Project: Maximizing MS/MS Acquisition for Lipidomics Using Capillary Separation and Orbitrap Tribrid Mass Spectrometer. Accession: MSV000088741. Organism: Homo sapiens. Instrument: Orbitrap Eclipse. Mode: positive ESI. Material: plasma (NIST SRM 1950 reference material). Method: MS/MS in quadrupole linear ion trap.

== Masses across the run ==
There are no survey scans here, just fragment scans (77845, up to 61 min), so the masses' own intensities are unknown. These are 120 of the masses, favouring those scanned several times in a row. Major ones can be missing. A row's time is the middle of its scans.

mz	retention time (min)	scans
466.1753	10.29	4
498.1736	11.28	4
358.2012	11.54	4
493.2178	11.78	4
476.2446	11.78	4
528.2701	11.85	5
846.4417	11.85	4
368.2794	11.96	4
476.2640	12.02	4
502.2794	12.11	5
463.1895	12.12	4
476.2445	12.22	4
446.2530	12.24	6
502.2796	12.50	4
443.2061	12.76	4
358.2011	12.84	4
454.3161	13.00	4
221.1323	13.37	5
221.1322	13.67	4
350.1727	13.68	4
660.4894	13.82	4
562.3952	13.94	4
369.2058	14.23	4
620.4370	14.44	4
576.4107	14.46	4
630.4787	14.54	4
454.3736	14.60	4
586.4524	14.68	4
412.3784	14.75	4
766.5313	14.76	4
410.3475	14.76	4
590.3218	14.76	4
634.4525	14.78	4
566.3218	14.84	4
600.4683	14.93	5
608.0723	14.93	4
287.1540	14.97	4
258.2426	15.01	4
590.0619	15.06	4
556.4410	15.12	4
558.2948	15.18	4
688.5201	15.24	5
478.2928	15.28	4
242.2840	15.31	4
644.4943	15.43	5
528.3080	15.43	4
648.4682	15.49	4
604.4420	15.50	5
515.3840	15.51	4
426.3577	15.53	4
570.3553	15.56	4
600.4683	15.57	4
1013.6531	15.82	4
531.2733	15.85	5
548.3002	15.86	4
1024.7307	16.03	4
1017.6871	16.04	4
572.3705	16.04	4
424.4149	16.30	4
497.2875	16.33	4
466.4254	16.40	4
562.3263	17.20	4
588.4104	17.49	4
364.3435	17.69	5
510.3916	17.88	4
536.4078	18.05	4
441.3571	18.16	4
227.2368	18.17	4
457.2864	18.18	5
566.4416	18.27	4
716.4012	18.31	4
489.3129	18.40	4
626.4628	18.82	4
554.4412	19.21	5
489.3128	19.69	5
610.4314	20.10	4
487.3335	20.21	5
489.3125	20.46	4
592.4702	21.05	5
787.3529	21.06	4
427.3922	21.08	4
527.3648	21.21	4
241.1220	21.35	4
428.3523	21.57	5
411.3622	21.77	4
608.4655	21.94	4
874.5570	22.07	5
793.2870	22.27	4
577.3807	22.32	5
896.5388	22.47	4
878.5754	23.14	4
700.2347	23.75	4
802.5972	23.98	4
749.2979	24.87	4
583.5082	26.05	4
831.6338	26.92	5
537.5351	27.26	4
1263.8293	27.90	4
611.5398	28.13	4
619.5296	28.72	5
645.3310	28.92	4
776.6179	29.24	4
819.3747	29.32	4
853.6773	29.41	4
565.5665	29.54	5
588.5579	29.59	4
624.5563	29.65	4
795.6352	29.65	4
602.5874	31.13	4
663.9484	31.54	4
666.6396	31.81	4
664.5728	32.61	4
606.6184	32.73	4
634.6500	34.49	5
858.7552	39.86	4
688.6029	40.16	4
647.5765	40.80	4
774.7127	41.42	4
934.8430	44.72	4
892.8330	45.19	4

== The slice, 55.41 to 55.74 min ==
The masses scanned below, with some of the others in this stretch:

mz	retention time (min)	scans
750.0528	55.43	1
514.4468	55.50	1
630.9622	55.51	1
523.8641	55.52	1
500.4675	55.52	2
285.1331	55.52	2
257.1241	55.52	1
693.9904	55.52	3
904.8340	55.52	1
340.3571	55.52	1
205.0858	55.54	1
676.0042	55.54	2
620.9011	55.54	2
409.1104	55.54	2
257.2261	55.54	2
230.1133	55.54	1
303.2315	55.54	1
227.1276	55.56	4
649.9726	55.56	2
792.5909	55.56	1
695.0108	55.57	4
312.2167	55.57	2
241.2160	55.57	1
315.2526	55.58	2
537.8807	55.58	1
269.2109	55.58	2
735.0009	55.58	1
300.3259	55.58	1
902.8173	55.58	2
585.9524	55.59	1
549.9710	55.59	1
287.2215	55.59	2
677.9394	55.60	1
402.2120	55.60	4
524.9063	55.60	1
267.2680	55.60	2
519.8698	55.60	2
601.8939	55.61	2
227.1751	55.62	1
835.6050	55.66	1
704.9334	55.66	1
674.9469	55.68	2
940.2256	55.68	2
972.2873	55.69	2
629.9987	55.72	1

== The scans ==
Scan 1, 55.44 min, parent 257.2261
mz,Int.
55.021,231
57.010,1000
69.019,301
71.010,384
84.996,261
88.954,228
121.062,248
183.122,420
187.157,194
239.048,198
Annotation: No formula scored well. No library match.

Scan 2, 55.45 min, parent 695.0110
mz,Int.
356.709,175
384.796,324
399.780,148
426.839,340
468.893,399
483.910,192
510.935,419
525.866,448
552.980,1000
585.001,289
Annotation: Reads as inorganic or metal-containing ion.

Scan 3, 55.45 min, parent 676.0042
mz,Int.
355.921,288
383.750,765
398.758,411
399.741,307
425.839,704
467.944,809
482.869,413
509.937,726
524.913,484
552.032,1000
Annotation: Reads as inorganic or metal-containing ion.

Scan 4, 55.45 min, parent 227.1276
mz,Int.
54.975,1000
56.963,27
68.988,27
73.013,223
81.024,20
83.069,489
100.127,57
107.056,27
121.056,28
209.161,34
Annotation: The ion is C12H19O4+. A better scan would help confirm this. Much of the strong signal is not assigned to this ion.

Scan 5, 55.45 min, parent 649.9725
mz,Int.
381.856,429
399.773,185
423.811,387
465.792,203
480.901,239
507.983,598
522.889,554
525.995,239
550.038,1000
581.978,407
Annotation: Reads as inorganic or metal-containing ion.

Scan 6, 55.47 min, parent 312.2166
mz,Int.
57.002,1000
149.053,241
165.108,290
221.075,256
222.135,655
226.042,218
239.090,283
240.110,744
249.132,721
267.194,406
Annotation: Ion formula probably C17H30NO4+. This ion alone may not settle the call. Much of the strong signal is not assigned to this ion.

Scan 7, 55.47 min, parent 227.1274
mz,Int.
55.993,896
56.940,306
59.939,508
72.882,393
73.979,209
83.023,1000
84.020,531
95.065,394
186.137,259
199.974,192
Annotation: Ion formula probably C12H19O4+. A better scan would help confirm this. Much of the strong signal is not assigned to this ion.

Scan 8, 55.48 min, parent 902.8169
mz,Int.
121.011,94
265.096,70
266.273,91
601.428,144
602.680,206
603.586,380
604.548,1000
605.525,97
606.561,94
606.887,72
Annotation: The ion is C57H108NO6+.
Peaks: 604.548 = C35H74NO6+

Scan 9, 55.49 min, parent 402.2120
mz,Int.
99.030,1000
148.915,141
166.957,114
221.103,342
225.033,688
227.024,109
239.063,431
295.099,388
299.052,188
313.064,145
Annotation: Reads as siloxane background ion. A better scan would help confirm this.

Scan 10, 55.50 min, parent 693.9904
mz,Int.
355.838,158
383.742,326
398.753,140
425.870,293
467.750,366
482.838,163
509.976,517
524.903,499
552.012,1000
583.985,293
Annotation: Reads as inorganic or metal-containing ion.

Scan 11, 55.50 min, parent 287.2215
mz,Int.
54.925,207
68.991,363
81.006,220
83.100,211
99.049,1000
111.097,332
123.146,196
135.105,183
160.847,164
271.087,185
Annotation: Ion formula probably C16H31O4+. A better scan would help confirm this. Much of the strong signal is not assigned to this ion.

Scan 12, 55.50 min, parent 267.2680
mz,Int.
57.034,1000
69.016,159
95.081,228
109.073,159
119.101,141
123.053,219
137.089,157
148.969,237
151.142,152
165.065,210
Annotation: Ion formula probably C18H35O+. Much of the strong signal is not assigned to this ion.

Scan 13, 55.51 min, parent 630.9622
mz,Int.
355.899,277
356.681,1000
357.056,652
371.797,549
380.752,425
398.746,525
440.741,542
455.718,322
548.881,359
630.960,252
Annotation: Reads as inorganic or metal-containing ion.

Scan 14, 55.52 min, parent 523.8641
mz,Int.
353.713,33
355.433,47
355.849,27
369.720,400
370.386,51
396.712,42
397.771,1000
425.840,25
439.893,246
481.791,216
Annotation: Reads as inorganic or metal-containing ion.

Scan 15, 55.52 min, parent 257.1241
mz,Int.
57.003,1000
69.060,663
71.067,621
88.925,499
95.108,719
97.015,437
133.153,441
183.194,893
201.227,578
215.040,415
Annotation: No formula scored well. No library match.

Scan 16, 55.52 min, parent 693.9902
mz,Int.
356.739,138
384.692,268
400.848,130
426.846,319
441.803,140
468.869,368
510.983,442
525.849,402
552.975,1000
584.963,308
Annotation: Reads as inorganic or metal-containing ion.

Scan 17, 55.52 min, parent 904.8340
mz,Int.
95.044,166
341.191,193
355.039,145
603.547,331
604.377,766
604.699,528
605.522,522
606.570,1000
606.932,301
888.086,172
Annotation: Ion formula probably C57H110NO6+.

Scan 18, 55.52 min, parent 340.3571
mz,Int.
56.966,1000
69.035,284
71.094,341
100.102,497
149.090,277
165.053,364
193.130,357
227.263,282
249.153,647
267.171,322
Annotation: No formula scored well. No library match.

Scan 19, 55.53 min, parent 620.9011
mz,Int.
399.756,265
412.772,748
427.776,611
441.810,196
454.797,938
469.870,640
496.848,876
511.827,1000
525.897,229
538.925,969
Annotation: Reads as inorganic or metal-containing ion.

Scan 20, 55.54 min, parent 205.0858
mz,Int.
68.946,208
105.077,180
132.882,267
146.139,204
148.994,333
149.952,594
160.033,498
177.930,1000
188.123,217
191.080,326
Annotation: No formula scored well. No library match.

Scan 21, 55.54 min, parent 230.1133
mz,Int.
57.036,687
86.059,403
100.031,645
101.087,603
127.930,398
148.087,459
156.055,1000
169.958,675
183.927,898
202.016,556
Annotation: No formula scored well. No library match.

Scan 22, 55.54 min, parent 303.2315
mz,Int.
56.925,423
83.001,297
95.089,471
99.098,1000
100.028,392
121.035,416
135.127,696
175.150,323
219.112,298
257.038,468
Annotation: Ion formula probably C20H31O2+. Much of the strong signal is not assigned to this ion.

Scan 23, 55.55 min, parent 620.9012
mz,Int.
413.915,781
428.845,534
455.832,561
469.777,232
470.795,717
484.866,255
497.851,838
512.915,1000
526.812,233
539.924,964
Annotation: Reads as inorganic or metal-containing ion.

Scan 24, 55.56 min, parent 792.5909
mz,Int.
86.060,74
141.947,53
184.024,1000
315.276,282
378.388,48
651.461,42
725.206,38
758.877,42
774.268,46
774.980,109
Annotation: Ion formula probably C46H83NO7P+.

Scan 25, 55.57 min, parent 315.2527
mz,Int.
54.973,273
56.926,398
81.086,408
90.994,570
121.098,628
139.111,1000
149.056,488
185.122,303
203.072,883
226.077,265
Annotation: [M+H]+ of C18H34O4; best candidate, uncertain: Dibutyl sebacate, CCCCOC(=O)CCCCCCCCC(=O)OCCCC. Much of the strong signal is not assigned to this ion.

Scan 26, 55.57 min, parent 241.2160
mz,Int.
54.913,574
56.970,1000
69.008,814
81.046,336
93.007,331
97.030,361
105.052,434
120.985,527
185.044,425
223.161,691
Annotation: No formula scored well. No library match.

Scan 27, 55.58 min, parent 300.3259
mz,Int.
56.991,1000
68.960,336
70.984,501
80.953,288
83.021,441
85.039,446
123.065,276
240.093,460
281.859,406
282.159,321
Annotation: No formula scored well. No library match.

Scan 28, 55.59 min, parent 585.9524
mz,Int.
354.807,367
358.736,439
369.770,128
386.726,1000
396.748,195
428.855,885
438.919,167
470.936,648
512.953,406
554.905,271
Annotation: Reads as inorganic or metal-containing ion.

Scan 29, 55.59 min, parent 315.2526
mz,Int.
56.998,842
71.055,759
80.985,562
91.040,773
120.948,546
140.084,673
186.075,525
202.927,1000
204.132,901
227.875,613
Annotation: Ion formula probably C18H35O4+. A better scan would help confirm this. Much of the strong signal is not assigned to this ion.

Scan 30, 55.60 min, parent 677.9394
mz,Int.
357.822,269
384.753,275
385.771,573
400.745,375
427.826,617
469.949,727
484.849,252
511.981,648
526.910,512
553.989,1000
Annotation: Reads as inorganic or metal-containing ion.

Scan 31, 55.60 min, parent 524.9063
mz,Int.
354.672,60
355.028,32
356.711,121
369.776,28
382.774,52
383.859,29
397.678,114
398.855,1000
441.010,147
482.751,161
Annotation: Reads as inorganic or metal-containing ion.

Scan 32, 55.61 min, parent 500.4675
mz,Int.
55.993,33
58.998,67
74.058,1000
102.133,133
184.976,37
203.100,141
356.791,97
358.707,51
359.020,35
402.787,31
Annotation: Ion formula probably C30H62NO4+.

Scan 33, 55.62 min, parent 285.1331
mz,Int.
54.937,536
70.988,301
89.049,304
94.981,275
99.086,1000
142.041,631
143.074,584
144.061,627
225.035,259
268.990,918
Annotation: Ion formula probably C14H21O6+. This spectrum alone may not be enough to confirm it. Much of the strong signal is not assigned to this ion.

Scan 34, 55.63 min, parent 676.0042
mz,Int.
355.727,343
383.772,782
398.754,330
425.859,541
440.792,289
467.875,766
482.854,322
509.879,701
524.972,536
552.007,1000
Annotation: Reads as inorganic or metal-containing ion.

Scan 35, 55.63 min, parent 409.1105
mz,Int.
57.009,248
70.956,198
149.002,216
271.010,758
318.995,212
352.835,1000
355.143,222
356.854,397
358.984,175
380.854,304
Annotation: No formula scored well. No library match.

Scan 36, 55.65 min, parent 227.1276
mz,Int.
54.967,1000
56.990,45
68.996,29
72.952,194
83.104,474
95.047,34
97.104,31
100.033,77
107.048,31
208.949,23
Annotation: The ion is C12H19O4+. A better scan would help confirm this. Much of the strong signal is not assigned to this ion.

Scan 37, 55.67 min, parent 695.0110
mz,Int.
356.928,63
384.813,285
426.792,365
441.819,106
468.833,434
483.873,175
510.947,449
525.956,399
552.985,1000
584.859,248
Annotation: Reads as inorganic or metal-containing ion.

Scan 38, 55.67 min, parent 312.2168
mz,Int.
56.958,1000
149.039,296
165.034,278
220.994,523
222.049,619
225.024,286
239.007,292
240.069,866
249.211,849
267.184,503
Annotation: Ion formula probably C17H30NO4+. This ion alone may not settle the call. Much of the strong signal is not assigned to this ion.

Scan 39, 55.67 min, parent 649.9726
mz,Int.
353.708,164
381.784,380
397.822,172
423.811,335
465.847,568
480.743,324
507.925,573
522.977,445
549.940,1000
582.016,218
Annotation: Reads as inorganic or metal-containing ion.

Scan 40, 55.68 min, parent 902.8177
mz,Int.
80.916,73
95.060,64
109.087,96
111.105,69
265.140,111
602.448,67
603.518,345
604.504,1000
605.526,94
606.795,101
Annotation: The ion is C57H108NO6+.
Peaks: 604.504 = C38H68O5+•; 603.518 = C38H69NO4+•

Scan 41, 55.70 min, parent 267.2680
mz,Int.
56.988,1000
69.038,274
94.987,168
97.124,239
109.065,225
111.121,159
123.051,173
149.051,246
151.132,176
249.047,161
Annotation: No formula scored well. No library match.

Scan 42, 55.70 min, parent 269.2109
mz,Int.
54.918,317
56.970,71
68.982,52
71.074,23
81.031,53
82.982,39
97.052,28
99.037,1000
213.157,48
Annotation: Ion formula probably C16H29O3+. This ion alone may not settle the call. Much of the strong signal is not assigned to this ion.

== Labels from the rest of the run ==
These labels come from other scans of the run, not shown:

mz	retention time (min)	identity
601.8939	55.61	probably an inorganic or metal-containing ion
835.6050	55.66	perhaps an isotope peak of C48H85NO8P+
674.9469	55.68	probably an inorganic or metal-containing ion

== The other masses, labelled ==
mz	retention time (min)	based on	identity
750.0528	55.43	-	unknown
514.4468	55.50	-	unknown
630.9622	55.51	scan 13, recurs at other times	probably an inorganic or metal-containing ion (perhaps background, or a peak's tail)
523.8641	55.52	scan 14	probably an inorganic or metal-containing ion
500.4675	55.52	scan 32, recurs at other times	tentatively C30H62NO4+ (perhaps background, or a peak's tail)
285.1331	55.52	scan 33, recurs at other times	tentatively C14H21O6+ (the spectrum may be mixed) (perhaps background, or a peak's tail)
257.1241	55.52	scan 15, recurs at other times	unknown (perhaps background, or a peak's tail)
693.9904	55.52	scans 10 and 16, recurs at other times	probably an inorganic or metal-containing ion (perhaps background, or a peak's tail)
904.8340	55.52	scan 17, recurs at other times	tentatively C57H110NO6+ (perhaps background, or a peak's tail)
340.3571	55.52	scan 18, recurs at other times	unknown (perhaps background, or a peak's tail)
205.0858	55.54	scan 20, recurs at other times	unknown (perhaps background, or a peak's tail)
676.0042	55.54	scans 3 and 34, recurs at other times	probably an inorganic or metal-containing ion (perhaps background, or a peak's tail)
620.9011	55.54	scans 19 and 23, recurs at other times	probably an inorganic or metal-containing ion (perhaps background, or a peak's tail)
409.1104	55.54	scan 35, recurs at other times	unknown (perhaps background, or a peak's tail)
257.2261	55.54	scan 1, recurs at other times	unknown (perhaps background, or a peak's tail)
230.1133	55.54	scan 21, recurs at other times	unknown (perhaps background, or a peak's tail)
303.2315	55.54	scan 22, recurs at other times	tentatively C20H31O2+ (the spectrum may be mixed) (perhaps background, or a peak's tail)
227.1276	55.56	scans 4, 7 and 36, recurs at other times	probably C12H19O4+ (the spectrum may be mixed) (perhaps background, or a peak's tail)
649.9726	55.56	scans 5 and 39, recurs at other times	probably an inorganic or metal-containing ion (perhaps background, or a peak's tail)
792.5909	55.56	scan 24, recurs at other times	tentatively C46H83NO7P+ (perhaps background, or a peak's tail)
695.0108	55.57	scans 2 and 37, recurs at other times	probably an inorganic or metal-containing ion (perhaps background, or a peak's tail)
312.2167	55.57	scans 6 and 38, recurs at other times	tentatively C17H30NO4+ (the spectrum may be mixed) (perhaps background, or a peak's tail)
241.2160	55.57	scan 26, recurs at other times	unknown (perhaps background, or a peak's tail)
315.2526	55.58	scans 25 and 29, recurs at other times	tentatively Dibutyl sebacate, C18H34O4 [M+H]+ (the spectrum may be mixed), usually a lab contaminant (perhaps background, or a peak's tail)
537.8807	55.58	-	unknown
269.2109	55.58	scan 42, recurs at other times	tentatively C16H29O3+ (the spectrum may be mixed) (perhaps background, or a peak's tail)
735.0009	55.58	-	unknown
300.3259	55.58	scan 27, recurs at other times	unknown (perhaps background, or a peak's tail)
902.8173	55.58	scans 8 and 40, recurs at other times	C57H108NO6+ (perhaps background, or a peak's tail)
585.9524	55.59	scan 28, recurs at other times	probably an inorganic or metal-containing ion (perhaps background, or a peak's tail)
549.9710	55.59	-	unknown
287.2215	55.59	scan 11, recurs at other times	tentatively C16H31O4+ (the spectrum may be mixed) (perhaps background, or a peak's tail)
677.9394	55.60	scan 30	probably an inorganic or metal-containing ion
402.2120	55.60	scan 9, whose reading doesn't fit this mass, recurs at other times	unknown (perhaps background, or a peak's tail)
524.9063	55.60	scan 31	probably an inorganic or metal-containing ion
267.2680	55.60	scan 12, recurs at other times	tentatively C18H35O+ (the spectrum may be mixed) (perhaps background, or a peak's tail)
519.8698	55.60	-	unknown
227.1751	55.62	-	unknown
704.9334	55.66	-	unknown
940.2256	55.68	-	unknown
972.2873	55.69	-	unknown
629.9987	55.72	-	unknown